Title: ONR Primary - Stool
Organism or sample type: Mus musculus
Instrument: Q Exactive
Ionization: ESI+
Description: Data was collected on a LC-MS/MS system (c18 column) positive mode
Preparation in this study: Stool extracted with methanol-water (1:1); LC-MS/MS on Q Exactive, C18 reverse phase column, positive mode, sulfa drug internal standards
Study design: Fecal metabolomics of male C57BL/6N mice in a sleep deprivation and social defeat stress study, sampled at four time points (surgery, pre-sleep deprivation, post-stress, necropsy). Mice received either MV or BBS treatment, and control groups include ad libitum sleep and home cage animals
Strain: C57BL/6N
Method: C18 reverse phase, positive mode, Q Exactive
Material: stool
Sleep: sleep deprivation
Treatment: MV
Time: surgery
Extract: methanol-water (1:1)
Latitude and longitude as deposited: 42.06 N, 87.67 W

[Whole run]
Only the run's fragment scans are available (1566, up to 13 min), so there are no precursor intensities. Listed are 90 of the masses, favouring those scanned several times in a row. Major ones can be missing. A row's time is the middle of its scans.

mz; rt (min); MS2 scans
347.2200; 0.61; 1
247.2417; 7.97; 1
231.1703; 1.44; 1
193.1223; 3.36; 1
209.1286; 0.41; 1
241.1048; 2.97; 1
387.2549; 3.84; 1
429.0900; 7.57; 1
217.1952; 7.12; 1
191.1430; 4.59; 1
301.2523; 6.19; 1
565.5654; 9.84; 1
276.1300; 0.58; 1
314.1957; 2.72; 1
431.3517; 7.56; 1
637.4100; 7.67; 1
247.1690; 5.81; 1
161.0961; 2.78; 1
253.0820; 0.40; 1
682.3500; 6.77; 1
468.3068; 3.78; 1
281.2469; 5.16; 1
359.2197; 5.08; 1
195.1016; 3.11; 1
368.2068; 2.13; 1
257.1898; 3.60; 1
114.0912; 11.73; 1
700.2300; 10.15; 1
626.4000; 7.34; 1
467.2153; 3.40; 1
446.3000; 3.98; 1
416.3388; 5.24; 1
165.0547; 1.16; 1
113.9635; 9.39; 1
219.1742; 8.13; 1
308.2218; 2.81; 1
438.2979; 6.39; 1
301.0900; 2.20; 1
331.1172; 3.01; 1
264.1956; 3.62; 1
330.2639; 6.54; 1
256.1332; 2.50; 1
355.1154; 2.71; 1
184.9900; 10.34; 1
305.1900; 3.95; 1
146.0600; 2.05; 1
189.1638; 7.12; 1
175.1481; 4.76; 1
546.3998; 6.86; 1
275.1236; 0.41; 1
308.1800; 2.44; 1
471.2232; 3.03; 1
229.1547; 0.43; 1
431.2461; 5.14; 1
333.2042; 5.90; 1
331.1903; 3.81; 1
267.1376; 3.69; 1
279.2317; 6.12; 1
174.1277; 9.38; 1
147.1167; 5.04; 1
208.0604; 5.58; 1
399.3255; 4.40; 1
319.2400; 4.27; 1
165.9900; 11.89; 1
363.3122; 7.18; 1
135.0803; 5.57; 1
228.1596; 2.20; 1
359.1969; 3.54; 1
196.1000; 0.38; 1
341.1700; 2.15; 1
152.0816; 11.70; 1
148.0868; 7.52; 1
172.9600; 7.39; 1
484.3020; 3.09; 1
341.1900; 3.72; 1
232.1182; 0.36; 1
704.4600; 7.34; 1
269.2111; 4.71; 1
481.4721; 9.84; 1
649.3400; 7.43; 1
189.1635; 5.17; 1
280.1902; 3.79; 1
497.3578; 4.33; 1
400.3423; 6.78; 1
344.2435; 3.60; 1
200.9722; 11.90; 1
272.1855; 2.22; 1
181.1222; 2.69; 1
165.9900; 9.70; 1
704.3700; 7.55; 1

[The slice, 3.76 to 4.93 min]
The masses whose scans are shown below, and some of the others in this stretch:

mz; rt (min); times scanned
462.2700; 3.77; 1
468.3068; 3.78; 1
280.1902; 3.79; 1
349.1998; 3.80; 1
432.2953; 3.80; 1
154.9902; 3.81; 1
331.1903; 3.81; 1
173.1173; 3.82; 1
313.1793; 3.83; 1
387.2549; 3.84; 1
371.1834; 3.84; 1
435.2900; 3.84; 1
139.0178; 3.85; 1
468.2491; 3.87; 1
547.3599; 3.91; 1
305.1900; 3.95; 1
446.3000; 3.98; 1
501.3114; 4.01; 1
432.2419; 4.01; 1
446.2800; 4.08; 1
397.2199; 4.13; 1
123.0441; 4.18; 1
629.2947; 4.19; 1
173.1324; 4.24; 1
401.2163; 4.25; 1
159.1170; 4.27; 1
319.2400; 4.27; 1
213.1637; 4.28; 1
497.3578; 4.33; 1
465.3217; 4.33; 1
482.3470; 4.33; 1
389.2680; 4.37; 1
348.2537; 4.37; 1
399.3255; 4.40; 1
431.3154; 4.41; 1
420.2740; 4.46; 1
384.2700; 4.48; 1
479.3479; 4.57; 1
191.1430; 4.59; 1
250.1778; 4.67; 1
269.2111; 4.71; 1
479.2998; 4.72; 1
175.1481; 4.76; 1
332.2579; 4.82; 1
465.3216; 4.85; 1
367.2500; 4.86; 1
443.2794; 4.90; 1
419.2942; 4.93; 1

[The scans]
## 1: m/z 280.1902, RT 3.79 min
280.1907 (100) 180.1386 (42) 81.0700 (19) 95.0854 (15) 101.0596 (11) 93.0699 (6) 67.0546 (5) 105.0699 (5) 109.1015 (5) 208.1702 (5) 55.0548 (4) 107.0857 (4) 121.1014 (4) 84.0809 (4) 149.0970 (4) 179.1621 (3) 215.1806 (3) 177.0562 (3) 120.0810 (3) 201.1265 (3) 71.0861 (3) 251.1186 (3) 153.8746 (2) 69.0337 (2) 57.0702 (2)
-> Ion formula probably C16H26NO3+.
Annotated peaks: 55.0548 C4H7+; 57.0702 C4H9+; 67.0546 C5H7+; 69.0337 C4H5O+; 71.0861 C5H11+; 81.0700 C6H9+; 84.0809 C5H10N+; 93.0699 C7H9+; 95.0854 C7H11+; 101.0596 C5H9O2+; 105.0699 C8H9+; 107.0857 C8H11+; 109.1015 C8H13+; 120.0810 C8H10N+; 121.1014 C9H13+; 149.0970 C10H13O+; 180.1386 C11H18NO+; 201.1265 C14H17O+; 208.1702 C13H22NO+ (loss of C3H4O2); 280.1907 C16H26NO3+ (precursor)

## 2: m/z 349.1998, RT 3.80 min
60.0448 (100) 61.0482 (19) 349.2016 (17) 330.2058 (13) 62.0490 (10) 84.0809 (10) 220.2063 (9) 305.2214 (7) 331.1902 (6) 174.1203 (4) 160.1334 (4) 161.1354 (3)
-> Ion formula probably C20H29O5+. A better scan would help confirm this. Some main peaks are unassigned, so the spectrum may be mixed.

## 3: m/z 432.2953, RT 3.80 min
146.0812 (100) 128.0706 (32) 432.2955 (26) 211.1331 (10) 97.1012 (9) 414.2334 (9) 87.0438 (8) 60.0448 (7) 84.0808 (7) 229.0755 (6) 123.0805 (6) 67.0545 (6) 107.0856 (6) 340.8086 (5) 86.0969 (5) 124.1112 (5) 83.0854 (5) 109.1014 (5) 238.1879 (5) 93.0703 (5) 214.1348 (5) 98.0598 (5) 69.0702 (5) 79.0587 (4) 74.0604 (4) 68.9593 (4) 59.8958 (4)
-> Ion formula probably C22H42NO7+.
Annotated peaks: 60.0448 C2H6NO+; 67.0545 C5H7+; 69.0702 C5H9+; 74.0604 C3H8NO+; 83.0854 C6H11+; 84.0808 C5H10N+; 86.0969 C5H12N+; 87.0438 C4H7O2+; 93.0703 C7H9+; 97.1012 C7H13+; 98.0598 C5H8NO+; 107.0856 C8H11+; 109.1014 C8H13+; 123.0805 C8H11O+; 124.1112 C8H14N+; 128.0706 C6H10NO2+; 146.0812 C6H12NO3+; 211.1331 C12H19O3+; 432.2955 C22H42NO7+ (precursor)

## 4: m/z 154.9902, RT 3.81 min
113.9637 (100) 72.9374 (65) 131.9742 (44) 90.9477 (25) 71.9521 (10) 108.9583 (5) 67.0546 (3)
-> Reads as inorganic or metal-containing ion.

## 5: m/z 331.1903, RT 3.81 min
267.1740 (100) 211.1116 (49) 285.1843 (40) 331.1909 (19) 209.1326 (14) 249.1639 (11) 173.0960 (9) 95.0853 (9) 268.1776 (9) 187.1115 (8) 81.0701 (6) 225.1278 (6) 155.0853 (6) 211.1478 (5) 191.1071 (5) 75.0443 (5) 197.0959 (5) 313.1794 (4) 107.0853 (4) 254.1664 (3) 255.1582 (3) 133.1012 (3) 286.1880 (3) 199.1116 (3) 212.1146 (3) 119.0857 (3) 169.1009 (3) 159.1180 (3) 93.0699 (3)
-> Tentatively 15-Hydroxy-7-oxodehydroabietic acid, CC(C)(O)c1ccc2c(c1)C(=O)CC1C(C)(C(=O)O)CCCC21C or a related isomer (C20H26O4, [M+H]+). Likely class: Prenol lipids.
Ranked candidates for C20H26O4 [M+H]+: 15-Hydroxy-7-oxodehydroabietic acid, CC(C)(O)c1ccc2c(c1)C(=O)CC1C(C)(C(=O)O)CCCC21C, p=25%; C=C(CO)c1ccc2c(c1)C(O)CC1C(C)(C(=O)O)CCCC21C, p=12%; something else, p=63%
Annotated peaks: 75.0443 C3H7O2+; 81.0701 C6H9+; 95.0853 C7H11+; 155.0853 C12H11+; 173.0960 C12H13O+; 187.1115 C13H15O+; 191.1071 C12H15O2+; 197.0959 C14H13O+; 209.1326 C16H17+; 211.1116 C15H15O+; 211.1478 C16H19+; 225.1278 C16H17O+; 249.1639 C19H21+; 267.1740 C19H23O+ (loss of CH2O2 + H2O); 285.1843 C19H25O2+ (loss of CH2O2); 313.1794 C20H25O3+ (loss of H2O); 331.1909 C20H27O4+ (precursor)

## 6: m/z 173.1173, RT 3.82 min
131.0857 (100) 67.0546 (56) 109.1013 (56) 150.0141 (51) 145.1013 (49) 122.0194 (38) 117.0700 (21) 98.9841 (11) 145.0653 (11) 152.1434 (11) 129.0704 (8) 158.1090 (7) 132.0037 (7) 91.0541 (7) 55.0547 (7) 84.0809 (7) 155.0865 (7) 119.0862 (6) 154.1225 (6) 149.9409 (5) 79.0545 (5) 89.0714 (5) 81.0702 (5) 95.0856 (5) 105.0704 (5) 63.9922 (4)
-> C9H17O3+; most likely C9H16O3 as [M+H]+. No structure assigned.

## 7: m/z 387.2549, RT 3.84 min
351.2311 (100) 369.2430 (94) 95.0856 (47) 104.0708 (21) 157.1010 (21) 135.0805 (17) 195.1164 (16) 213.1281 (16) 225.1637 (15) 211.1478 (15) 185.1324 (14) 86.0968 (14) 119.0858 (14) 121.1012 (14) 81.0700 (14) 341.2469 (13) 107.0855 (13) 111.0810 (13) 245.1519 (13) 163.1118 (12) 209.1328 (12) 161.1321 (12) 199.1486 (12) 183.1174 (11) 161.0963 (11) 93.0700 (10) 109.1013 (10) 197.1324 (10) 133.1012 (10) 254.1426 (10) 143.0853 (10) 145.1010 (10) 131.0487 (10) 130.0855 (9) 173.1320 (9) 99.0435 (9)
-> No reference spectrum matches. No confident formula. Small ions: 173.1320 C13H17+, 163.1118 C11H15O+, 161.1321 C12H17+, 157.1010 C12H13+, 145.1010 C11H13+, 143.0853 C11H11+, 135.0805 C9H11O+, 133.1012 C10H13+, 121.1012 C9H13+, 119.0858 C9H11+, 111.0810 C7H11O+, 109.1013 C8H13+, 107.0855 C8H11+, 104.0708 C4H10NO2+, 95.0856 C7H11+, 93.0700 C7H9+, 86.0968 C5H12N+, 81.0700 C6H9+.

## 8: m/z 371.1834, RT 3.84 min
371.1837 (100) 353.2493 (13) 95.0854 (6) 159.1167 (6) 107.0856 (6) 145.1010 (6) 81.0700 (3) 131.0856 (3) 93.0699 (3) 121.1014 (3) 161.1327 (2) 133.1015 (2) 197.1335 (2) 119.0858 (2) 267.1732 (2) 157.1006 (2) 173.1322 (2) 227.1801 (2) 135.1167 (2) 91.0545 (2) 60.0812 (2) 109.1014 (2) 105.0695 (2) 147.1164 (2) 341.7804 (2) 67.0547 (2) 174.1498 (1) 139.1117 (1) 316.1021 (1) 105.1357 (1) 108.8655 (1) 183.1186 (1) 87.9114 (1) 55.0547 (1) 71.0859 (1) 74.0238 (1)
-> Ion formula probably C20H28NaO5+. A better scan would help confirm this.
Annotated peaks: 55.0547 C4H7+; 67.0547 C5H7+; 71.0859 C5H11+; 81.0700 C6H9+; 91.0545 C7H7+; 93.0699 C7H9+; 95.0854 C7H11+; 105.0695 C8H9+; 107.0856 C8H11+; 109.1014 C8H13+; 119.0858 C9H11+; 121.1014 C9H13+; 131.0856 C10H11+; 133.1015 C10H13+; 135.1167 C10H15+; 139.1117 C9H15O+; 145.1010 C11H13+; 147.1164 C11H15+; 157.1006 C12H13+; 159.1167 C12H15+; 161.1327 C12H17+; 173.1322 C13H17+; 197.1335 C15H17+; 227.1801 C17H23+; 267.1732 C17H24NaO+; 371.1837 C20H28NaO5+ (precursor)

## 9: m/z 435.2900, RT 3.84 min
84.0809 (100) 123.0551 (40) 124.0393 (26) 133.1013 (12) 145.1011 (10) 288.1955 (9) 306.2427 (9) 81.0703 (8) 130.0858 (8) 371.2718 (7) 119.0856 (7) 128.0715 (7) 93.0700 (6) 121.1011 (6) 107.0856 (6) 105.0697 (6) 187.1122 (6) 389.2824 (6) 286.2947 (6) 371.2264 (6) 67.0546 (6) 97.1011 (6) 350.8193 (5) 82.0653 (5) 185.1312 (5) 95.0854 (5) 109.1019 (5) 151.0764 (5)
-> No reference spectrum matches. No confident formula. Small ions: 145.1011 C11H13+, 133.1013 C10H13+, 124.0393 C6H6NO2+, 121.1011 C9H13+, 119.0856 C9H11+, 107.0856 C8H11+, 105.0697 C8H9+, 97.1011 C7H13+, 95.0854 C7H11+, 93.0700 C7H9+, 84.0809 C5H10N+, 82.0653 C5H8N+, 81.0703 C6H9+, 67.0546 C5H7+. Often a marker: 84.0809 (lysine or pipecolate immonium); isomers are possible.

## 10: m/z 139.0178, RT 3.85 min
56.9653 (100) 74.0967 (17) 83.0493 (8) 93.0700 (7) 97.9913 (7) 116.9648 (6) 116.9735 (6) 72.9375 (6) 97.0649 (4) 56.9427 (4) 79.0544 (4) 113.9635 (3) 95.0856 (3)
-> Reads as inorganic or metal-containing ion.

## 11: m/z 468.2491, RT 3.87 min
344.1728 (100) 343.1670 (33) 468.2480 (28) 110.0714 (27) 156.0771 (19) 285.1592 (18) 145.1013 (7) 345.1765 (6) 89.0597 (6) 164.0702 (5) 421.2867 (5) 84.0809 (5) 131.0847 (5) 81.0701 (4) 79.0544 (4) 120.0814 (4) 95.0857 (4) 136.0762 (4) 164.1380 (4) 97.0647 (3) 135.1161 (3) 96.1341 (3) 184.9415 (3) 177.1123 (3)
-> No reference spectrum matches. No confident formula. Small ions: 145.1013 C11H13+, 110.0714 C5H8N3+, 89.0597 C4H9O2+. Often a marker: 110.0714 (histidine immonium); isomers are possible.

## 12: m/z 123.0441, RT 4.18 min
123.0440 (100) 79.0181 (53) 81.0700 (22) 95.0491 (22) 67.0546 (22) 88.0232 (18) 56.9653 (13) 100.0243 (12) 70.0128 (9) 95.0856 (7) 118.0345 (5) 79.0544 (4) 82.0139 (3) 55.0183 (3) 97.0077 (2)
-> C7H7O2+; most likely C7H6O2 as [M+H]+. No structure assigned.
Annotated peaks: 55.0183 C3H3O+ (loss of C4H4O); 67.0546 C5H7+ (loss of C2O2); 79.0181 C5H3O+ (loss of C2H4O); 79.0544 C6H7+ (loss of CO2); 95.0491 C6H7O+ (loss of CO); 123.0440 C7H7O2+ (precursor)

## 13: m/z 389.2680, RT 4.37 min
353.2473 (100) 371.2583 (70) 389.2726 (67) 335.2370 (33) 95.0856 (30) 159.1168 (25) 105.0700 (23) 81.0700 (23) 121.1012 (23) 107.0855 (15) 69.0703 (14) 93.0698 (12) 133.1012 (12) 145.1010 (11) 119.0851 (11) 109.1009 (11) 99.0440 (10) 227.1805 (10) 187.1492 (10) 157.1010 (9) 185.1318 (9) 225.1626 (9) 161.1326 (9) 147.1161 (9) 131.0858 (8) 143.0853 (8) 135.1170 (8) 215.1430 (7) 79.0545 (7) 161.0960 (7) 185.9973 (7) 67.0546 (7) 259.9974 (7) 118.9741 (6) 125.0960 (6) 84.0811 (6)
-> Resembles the [M+H-H2O]+ spectrum of cholic acid (CC(CCC(=O)O)C1CCC2C3C(O)CC4CC(O)CCC4(C)C3CC(O)C12C, m/z 391.2843); the precursor differs by -H2. That gives C24H37O4+. Treat the relationship as a lead only.
Annotated peaks: 67.0546 C5H7+; 69.0703 C5H9+; 79.0545 C6H7+; 81.0700 C6H9+; 93.0698 C7H9+; 95.0856 C7H11+; 99.0440 C5H7O2+; 105.0700 C8H9+; 107.0855 C8H11+; 109.1009 C8H13+; 119.0851 C9H11+; 121.1012 C9H13+; 131.0858 C10H11+; 133.1012 C10H13+; 135.1170 C10H15+; 143.0853 C11H11+; 145.1010 C11H13+; 147.1161 C11H15+; 157.1010 C12H13+; 159.1168 C12H15+; 161.1326 C12H17+; 185.1318 C14H17+; 187.1492 C14H19+; 227.1805 C17H23+; 335.2370 C24H31O+ (loss of 3 H2O); 353.2473 C24H33O2+ (loss of 2 H2O); 371.2583 C24H35O3+ (loss of H2O); 389.2726 C24H37O4+ (precursor)

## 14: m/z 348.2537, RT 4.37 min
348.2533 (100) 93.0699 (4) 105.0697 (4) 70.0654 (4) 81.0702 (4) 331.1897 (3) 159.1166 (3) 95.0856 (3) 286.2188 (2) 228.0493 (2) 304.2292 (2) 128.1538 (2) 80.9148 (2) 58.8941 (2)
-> Ion formula C21H34NO3+; adduct and structure open.
Annotated peaks: 70.0654 C4H8N+; 81.0702 C6H9+; 93.0699 C7H9+; 95.0856 C7H11+; 105.0697 C8H9+; 159.1166 C12H15+; 348.2533 C21H34NO3+ (precursor)

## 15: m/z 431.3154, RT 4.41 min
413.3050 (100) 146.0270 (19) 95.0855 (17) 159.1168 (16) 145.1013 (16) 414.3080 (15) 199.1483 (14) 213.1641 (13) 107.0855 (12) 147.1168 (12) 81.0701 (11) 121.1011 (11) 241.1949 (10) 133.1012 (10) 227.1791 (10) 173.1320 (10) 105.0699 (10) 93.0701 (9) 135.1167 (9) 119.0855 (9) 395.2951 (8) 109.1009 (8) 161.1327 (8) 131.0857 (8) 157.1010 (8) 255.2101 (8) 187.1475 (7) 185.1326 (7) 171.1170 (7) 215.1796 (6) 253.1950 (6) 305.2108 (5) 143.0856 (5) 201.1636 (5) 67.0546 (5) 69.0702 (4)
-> Level 2: C27H46O6 | [M+H-2H2O]+ | C1C(O)C2C(CC(O)C3(C)C(C(C)CCCC(CO)C(=O)O)CCC23)C2(C)CCC(O)CC12.
Annotated peaks: 95.0855 C7H11+; 105.0699 C8H9+; 107.0855 C8H11+; 109.1009 C8H13+; 119.0855 C9H11+; 121.1011 C9H13+; 131.0857 C10H11+; 133.1012 C10H13+; 135.1167 C10H15+; 143.0856 C11H11+; 145.1013 C11H13+; 147.1168 C11H15+; 157.1010 C12H13+; 159.1168 C12H15+; 161.1327 C12H17+; 171.1170 C13H15+; 173.1320 C13H17+; 185.1326 C14H17+; 187.1475 C14H19+; 199.1483 C15H19+; 201.1636 C15H21+; 213.1641 C16H21+; 215.1796 C16H23+; 227.1791 C17H23+; 241.1949 C18H25+; 253.1950 C19H25+; 255.2101 C19H27+; 305.2108 C19H29O3+; 395.2951 C27H39O2+ (loss of 2 H2O); 413.3050 C27H41O3+ (loss of H2O)

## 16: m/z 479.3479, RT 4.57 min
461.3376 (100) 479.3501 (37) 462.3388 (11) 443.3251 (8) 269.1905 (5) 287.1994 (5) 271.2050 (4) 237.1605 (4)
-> Ion formula probably C27H47N2O5+.
Annotated peaks: 271.2050 C19H27O+; 287.1994 C19H27O2+; 443.3251 C27H43N2O3+ (loss of 2 H2O); 461.3376 C27H45N2O4+ (loss of H2O); 479.3501 C27H47N2O5+ (precursor)

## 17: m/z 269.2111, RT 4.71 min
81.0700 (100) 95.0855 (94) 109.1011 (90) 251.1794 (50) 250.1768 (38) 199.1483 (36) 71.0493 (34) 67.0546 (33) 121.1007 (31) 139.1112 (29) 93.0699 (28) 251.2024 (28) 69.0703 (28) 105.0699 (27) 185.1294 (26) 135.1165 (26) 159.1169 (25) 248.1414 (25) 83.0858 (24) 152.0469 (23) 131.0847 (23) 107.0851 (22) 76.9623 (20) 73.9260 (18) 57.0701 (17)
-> Ion formula C16H29O3+; adduct and structure open.
Annotated peaks: 57.0701 C4H9+; 67.0546 C5H7+; 69.0703 C5H9+; 71.0493 C4H7O+; 81.0700 C6H9+; 83.0858 C6H11+; 93.0699 C7H9+; 95.0855 C7H11+; 105.0699 C8H9+; 107.0851 C8H11+; 109.1011 C8H13+; 121.1007 C9H13+; 131.0847 C10H11+; 135.1165 C10H15+; 139.1112 C9H15O+; 199.1483 C15H19+

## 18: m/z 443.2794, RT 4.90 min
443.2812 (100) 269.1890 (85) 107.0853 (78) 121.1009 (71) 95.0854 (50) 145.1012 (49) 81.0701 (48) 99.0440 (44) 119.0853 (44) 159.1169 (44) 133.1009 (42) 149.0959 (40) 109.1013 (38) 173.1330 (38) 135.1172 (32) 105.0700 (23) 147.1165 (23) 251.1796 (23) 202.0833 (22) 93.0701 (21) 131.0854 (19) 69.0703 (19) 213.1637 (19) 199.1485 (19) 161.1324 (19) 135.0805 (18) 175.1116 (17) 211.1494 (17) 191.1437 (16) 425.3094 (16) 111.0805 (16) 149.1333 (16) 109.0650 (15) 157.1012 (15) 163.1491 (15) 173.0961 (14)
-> Ion formula C27H39O5+; adduct and structure open.
Annotated peaks: 69.0703 C5H9+; 81.0701 C6H9+; 93.0701 C7H9+; 95.0854 C7H11+; 99.0440 C5H7O2+; 105.0700 C8H9+; 107.0853 C8H11+; 109.0650 C7H9O+; 109.1013 C8H13+; 111.0805 C7H11O+; 119.0853 C9H11+; 121.1009 C9H13+; 131.0854 C10H11+; 133.1009 C10H13+; 135.0805 C9H11O+; 135.1172 C10H15+; 145.1012 C11H13+; 147.1165 C11H15+; 149.0959 C10H13O+; 149.1333 C11H17+; 157.1012 C12H13+; 159.1169 C12H15+; 161.1324 C12H17+; 163.1491 C12H19+; 173.0961 C12H13O+; 173.1330 C13H17+; 175.1116 C12H15O+; 191.1437 C13H19O+; 199.1485 C15H19+; 213.1637 C16H21+; 251.1796 C19H23+; 269.1890 C19H25O+; 443.2812 C27H39O5+ (precursor)

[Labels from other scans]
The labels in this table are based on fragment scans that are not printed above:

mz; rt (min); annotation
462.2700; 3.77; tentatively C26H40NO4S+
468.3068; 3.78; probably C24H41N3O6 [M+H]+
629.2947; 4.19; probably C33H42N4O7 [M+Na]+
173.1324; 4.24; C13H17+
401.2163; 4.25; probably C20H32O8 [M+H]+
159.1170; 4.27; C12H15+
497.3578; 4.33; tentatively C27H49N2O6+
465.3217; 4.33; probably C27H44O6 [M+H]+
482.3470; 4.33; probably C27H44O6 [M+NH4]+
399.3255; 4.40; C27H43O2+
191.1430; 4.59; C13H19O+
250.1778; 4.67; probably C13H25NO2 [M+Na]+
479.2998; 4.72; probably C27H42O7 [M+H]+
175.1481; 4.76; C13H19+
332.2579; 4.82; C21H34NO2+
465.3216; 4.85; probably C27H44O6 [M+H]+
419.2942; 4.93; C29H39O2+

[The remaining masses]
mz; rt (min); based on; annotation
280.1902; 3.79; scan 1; tentatively C16H26NO3+
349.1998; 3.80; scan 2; tentatively C20H29O5+ (the spectrum may be mixed)
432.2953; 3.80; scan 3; tentatively C22H42NO7+
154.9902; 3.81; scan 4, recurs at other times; probably an inorganic or metal-containing ion (perhaps background, or a peak's tail)
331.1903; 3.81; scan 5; tentatively 15-Hydroxy-7-oxodehydroabietic acid or an isomer, C20H26O4 [M+H]+
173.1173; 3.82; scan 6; probably C9H16O3 [M+H]+
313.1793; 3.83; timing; probably [M+H-H2O]+ of the molecule that gives 331.1903 (tentatively 15-Hydroxy-7-oxodehydroabietic acid or an isomer)
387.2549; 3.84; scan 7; no label
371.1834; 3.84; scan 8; tentatively C20H28NaO5+
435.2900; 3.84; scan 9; no label
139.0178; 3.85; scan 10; probably an inorganic or metal-containing ion
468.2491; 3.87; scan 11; no label
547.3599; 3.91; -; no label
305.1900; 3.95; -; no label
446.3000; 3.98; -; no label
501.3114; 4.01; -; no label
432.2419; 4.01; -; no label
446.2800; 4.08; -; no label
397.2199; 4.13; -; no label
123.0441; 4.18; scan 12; probably C7H6O2 [M+H]+
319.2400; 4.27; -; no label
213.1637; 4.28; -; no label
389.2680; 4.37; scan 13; C24H37O4+
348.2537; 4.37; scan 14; C21H34NO3+
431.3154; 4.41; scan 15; putatively CC(CCCC(CO)C(=O)O)C1CCC2C3C(O)CC4CC(O)CCC4(C)C3CC(O)C12C, C27H46O6 [M+H-2H2O]+
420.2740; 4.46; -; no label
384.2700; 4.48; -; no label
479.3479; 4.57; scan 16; tentatively C27H47N2O5+
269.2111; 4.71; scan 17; C16H29O3+
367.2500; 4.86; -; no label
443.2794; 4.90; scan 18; C27H39O5+

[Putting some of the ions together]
- At 3.81 min, 2 masses probably come from one molecule, tentatively 15-Hydroxy-7-oxodehydroabietic acid or an isomer (C20H26O4): 331.1903 [M+H]+ and 313.1793 [M+H-H2O]+.